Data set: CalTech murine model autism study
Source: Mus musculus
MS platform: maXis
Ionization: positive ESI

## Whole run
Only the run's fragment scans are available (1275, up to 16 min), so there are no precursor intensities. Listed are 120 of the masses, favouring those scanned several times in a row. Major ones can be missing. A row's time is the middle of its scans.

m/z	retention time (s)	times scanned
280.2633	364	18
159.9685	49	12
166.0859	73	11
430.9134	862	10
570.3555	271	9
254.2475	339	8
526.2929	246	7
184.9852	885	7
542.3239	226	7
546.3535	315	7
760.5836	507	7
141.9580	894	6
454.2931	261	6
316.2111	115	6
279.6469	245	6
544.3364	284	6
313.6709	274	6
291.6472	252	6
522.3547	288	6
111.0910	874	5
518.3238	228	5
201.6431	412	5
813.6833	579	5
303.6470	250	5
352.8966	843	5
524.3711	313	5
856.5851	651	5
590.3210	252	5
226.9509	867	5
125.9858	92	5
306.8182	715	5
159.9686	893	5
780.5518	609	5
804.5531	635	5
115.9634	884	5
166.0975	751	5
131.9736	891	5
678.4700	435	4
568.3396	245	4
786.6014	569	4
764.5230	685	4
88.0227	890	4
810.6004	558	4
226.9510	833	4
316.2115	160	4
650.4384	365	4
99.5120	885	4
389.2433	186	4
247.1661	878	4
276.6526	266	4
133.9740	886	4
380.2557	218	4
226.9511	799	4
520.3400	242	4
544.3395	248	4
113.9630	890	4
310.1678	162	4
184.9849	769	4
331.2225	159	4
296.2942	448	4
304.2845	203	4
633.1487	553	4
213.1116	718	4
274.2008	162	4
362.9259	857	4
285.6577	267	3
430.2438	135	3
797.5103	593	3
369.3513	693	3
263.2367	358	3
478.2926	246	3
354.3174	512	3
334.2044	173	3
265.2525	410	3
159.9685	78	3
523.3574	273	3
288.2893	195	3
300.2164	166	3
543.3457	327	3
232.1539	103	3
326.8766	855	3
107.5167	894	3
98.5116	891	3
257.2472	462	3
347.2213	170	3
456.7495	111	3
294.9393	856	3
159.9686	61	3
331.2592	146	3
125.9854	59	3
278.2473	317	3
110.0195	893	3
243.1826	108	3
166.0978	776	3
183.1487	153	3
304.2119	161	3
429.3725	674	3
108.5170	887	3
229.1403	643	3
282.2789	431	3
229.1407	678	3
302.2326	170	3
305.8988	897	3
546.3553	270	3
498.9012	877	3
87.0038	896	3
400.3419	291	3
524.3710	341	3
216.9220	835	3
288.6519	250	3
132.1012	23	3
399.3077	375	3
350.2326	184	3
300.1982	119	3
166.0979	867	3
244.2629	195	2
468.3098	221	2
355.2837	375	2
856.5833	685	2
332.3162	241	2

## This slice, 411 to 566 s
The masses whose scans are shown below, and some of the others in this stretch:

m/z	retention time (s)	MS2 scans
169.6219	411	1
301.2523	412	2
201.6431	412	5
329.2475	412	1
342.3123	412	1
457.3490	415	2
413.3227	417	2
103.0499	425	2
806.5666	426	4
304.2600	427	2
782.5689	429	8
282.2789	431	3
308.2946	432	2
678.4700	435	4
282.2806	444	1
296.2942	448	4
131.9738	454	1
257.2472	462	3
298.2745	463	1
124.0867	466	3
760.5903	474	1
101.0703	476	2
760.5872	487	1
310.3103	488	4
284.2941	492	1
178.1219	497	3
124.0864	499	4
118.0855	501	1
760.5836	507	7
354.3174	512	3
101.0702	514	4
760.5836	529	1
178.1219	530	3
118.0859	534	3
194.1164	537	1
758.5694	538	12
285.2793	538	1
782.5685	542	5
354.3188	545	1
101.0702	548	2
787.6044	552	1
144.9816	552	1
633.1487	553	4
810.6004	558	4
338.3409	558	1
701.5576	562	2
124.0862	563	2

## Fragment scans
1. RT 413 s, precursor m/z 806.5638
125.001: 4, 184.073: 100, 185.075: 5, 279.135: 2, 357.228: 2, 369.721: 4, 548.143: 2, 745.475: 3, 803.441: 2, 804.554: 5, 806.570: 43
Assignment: Likely the lipid PC 38:6 (C46H80NO8P, [M+H]+).
Assigned peaks: m/z 184.073 C5H15NO4P+; m/z 806.570 C46H81NO8P+ precursor

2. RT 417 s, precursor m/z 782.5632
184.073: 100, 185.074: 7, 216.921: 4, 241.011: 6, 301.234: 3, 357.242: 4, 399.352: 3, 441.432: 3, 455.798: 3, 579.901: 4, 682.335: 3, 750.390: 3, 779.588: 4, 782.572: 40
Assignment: A weak lead: PC 36:4, C44H80NO8P, [M+H]+.
Assigned peaks: m/z 184.073 C5H15NO4P+; m/z 357.242 C23H33O3+; m/z 782.572 C44H81NO8P+ precursor

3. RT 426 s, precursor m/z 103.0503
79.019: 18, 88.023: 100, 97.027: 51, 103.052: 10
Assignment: Ion formula probably C3H7N2O2+. Much of the strong signal is not assigned to this ion.

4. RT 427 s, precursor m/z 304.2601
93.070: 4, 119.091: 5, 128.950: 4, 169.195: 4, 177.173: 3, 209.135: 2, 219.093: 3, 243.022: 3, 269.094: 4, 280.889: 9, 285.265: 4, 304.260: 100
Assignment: The ion is C18H35NNaO+. This ion alone may not settle the call.

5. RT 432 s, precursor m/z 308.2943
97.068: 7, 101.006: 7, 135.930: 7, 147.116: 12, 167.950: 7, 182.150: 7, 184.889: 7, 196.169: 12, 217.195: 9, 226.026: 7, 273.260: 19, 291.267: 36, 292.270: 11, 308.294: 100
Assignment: Ion formula probably C20H38NO+.

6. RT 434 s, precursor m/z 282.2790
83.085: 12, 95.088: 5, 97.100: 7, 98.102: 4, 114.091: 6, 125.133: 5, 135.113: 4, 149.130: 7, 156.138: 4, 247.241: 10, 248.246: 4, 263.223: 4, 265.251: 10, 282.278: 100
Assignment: Likely the lipid FA 18:1 amide (C18H35NO, [M+H]+).

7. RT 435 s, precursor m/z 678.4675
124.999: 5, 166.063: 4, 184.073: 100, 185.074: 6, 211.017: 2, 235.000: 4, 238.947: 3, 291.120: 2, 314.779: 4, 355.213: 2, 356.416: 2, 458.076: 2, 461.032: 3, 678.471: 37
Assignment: Ion C35H69NO9P+, likely [M+H]+ of C35H68NO9P; structure open. Likely class: Glycerophospholipids.
Assigned peaks: m/z 124.999 C2H6O4P+; m/z 184.073 C5H15NO4P+; m/z 678.471 C35H69NO9P+ precursor

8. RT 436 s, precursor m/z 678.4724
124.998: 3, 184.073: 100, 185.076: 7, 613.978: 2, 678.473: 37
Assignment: A weak lead: PC 27:1;O, C35H68NO9P, [M+H]+. This scan alone may not settle the call.
Assigned peaks: m/z 184.073 C5H15NO4P+; m/z 678.473 C35H69NO9P+ precursor

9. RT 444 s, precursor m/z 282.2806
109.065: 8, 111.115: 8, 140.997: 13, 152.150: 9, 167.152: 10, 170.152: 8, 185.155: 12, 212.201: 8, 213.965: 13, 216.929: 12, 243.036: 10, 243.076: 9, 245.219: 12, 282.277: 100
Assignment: Ion formula probably C18H36NO+. This scan alone may not settle the call.

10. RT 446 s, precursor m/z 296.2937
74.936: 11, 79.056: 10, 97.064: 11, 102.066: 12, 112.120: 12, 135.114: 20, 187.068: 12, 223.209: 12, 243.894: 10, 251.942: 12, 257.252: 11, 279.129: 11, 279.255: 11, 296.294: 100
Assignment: Ion formula probably C19H38NO+. This scan alone may not settle the call.

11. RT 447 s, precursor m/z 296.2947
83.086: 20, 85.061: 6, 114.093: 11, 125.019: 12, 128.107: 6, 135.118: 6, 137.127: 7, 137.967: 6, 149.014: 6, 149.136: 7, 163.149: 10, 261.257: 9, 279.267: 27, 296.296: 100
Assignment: Ion formula probably C19H38NO+.

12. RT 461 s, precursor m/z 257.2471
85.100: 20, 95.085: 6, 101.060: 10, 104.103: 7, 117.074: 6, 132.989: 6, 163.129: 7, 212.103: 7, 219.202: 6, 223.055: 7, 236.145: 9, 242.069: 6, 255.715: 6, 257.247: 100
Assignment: Ion C16H33O2+, likely [M+H]+ of C16H32O2; structure open.

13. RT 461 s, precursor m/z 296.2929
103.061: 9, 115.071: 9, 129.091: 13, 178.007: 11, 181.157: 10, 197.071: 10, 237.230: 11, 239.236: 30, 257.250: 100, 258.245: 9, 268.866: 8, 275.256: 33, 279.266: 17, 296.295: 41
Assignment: Ion formula probably C19H38NO+. This scan alone may not settle the call. Much of the strong signal is not assigned to this ion.

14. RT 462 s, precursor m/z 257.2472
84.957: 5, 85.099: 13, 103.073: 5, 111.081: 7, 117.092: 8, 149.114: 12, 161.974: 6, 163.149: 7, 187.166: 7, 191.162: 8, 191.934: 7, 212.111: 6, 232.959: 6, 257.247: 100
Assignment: Ion C16H33O2+, likely [M+H]+ of C16H32O2; structure open.

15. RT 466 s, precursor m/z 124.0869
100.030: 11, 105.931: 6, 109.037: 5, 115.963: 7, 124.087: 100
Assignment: Ion formula probably C6H10N3+.

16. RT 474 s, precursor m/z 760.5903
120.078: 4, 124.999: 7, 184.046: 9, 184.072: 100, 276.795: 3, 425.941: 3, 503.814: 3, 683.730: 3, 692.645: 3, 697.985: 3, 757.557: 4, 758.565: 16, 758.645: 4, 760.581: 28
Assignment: Ion C42H83NO8P+, likely [M+H]+ of C42H82NO8P; structure open. Likely class: Glycerophospholipids.
Assigned peaks: m/z 124.999 C2H6O4P+; m/z 184.072 C5H15NO4P+; m/z 760.581 C42H83NO8P+ precursor

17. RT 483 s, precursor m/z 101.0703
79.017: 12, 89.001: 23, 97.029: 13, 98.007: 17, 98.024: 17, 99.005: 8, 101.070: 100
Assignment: Ion formula probably C4H9N2O+. This scan alone may not settle the call.

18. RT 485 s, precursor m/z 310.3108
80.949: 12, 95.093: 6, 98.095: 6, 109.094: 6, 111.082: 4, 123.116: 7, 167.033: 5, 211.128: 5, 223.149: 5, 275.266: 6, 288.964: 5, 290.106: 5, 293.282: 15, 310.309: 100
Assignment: Ion formula probably C20H40NO+.

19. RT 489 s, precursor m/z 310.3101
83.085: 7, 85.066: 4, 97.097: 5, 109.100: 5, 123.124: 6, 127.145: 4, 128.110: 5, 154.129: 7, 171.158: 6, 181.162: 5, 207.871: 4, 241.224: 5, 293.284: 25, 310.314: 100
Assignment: Losses from the precursor: NH3 to 293.284.

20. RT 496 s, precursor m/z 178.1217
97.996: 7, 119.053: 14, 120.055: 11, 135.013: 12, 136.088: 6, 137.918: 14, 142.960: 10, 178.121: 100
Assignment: Ion formula probably C11H16NO+. This scan alone may not settle the call.

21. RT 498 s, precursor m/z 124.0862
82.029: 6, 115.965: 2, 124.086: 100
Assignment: Ion formula probably C6H10N3+. This scan alone may not settle the call.

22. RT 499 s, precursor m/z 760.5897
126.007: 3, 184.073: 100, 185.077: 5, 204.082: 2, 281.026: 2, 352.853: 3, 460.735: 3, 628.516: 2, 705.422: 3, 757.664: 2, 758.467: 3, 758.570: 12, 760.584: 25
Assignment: Ion C42H83NO8P+, likely [M+H]+ of C42H82NO8P; structure open. Likely class: Glycerophospholipids.
Assigned peaks: m/z 184.073 C5H15NO4P+; m/z 760.584 C42H83NO8P+ precursor

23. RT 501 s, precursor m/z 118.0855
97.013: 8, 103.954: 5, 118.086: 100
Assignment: Ion formula probably C5H12NO2+. This scan alone may not settle the call.

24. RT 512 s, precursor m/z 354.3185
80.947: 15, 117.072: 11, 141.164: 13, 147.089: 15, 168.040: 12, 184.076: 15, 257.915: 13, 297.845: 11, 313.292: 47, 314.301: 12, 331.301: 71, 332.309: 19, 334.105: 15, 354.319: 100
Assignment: No annotation.

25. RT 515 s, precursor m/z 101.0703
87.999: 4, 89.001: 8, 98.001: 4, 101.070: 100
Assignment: Ion formula probably C4H9N2O+. This scan alone may not settle the call.

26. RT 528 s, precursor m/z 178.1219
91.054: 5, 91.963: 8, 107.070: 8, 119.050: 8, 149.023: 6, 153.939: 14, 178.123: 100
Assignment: Ion formula probably C11H16NO+. This scan alone may not settle the call.

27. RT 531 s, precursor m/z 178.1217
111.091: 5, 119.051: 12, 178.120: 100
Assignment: The ion is C11H16NO+. This scan alone may not settle the call.

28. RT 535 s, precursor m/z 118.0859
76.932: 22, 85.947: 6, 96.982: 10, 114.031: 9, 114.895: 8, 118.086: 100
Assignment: The ion is C5H12NO2+.

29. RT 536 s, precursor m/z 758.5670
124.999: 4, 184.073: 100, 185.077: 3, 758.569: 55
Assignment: A weak lead: PC 34:2, C42H80NO8P, [M+H]+.
Assigned peaks: m/z 124.999 C2H6O4P+; m/z 184.073 C5H15NO4P+; m/z 758.569 C42H81NO8P+ precursor

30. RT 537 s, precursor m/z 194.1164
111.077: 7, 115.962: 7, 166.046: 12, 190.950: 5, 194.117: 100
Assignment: Ion formula probably C11H16NO2+. This scan alone may not settle the call.

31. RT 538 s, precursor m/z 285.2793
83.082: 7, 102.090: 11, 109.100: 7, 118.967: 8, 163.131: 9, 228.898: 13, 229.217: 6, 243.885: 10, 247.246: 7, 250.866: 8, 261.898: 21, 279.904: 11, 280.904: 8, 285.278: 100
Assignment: The ion is C18H37O2+. This scan alone may not settle the call.

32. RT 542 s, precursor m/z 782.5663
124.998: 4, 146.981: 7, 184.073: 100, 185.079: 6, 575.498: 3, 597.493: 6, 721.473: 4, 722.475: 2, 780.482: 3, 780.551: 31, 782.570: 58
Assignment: Ion formula probably C44H81NO8P+.
Assigned peaks: m/z 184.073 C5H15NO4P+; m/z 782.570 C44H81NO8P+ precursor

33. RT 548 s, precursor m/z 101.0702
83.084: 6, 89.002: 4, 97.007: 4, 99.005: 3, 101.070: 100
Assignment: Ion formula probably C4H9N2O+. This scan alone may not settle the call.

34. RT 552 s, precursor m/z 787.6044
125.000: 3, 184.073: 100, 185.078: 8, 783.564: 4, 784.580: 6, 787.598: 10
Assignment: The ion is C44H85NO8P+. Likely class: Glycerophospholipids. The selected precursor is its M+1 isotope peak.

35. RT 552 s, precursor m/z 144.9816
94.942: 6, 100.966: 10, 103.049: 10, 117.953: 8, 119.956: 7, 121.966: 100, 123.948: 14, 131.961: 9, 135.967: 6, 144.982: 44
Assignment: Ion formula probably C2H7ClO3P+. This scan alone may not settle the call. Much of the strong signal is not assigned to this ion.

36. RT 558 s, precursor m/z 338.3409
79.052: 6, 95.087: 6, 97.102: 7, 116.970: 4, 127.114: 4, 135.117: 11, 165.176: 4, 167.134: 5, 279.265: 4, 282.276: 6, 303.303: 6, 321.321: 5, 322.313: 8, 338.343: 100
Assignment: A weak lead: FA 22:1 amide, C22H43NO, [M+H]+.

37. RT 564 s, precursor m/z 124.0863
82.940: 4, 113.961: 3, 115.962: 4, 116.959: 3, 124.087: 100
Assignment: Ion formula probably C6H10N3+.

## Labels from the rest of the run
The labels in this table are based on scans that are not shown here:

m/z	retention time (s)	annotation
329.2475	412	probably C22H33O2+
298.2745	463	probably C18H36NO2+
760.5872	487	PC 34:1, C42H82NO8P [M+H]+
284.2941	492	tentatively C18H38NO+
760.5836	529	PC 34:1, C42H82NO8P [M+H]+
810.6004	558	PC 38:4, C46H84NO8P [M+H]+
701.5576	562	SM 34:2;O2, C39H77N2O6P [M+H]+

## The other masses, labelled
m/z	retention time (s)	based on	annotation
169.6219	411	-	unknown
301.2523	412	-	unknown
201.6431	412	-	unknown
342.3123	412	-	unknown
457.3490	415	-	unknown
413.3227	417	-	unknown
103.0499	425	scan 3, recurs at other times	tentatively C3H7N2O2+ (the spectrum may be mixed) (perhaps background, or a peak's tail)
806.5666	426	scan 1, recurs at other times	likely PC 38:6, C46H80NO8P [M+H]+ (perhaps background, or a peak's tail)
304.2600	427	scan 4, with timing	probably [M+Na]+ of the molecule that gives 282.2789 (likely FA 18:1 amide), usually a lab contaminant
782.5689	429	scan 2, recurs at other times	tentatively PC 36:4, C44H80NO8P [M+H]+ (perhaps background, or a peak's tail)
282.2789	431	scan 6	likely FA 18:1 amide, C18H35NO [M+H]+, usually a lab contaminant
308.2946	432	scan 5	tentatively C20H38NO+
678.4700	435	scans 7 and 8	tentatively PC 27:1;O, C35H68NO9P [M+H]+
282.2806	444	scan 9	tentatively C18H36NO+
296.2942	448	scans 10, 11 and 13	tentatively C19H38NO+
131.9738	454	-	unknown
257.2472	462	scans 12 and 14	probably C16H32O2 [M+H]+
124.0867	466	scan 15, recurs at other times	tentatively C6H10N3+ (perhaps background, or a peak's tail)
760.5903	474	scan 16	probably C42H82NO8P [M+H]+
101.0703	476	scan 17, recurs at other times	tentatively C4H9N2O+ (perhaps background, or a peak's tail)
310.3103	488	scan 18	tentatively C20H40NO+
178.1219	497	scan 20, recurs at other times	tentatively C11H16NO+ (perhaps background, or a peak's tail)
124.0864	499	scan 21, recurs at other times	tentatively C6H10N3+ (perhaps background, or a peak's tail)
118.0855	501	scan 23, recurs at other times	tentatively C5H12NO2+ (perhaps background, or a peak's tail)
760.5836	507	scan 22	probably C42H82NO8P [M+H]+
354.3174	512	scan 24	unknown
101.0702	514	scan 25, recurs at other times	tentatively C4H9N2O+ (perhaps background, or a peak's tail)
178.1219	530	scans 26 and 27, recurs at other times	tentatively C11H16NO+ (perhaps background, or a peak's tail)
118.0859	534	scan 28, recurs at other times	probably C5H12NO2+ (perhaps background, or a peak's tail)
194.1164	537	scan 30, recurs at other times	tentatively C11H16NO2+ (perhaps background, or a peak's tail)
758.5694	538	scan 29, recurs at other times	tentatively PC 34:2, C42H80NO8P [M+H]+ (perhaps background, or a peak's tail)
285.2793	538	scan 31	probably C18H37O2+
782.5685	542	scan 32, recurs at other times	tentatively C44H81NO8P+ (perhaps background, or a peak's tail)
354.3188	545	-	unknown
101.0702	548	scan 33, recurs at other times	tentatively C4H9N2O+ (perhaps background, or a peak's tail)
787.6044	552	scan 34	perhaps an isotope peak of C44H85NO8P+
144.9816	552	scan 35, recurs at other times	tentatively C2H7ClO3P+ (the spectrum may be mixed) (perhaps background, or a peak's tail)
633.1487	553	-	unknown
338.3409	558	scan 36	tentatively FA 22:1 amide, C22H43NO [M+H]+, usually a lab contaminant
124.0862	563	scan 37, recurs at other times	tentatively C6H10N3+ (perhaps background, or a peak's tail)

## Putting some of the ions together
- At 431 s, 2 masses probably come from one molecule, likely FA 18:1 amide (C18H35NO), usually a lab contaminant: 282.2789 [M+H]+ and 304.2600 [M+Na]+.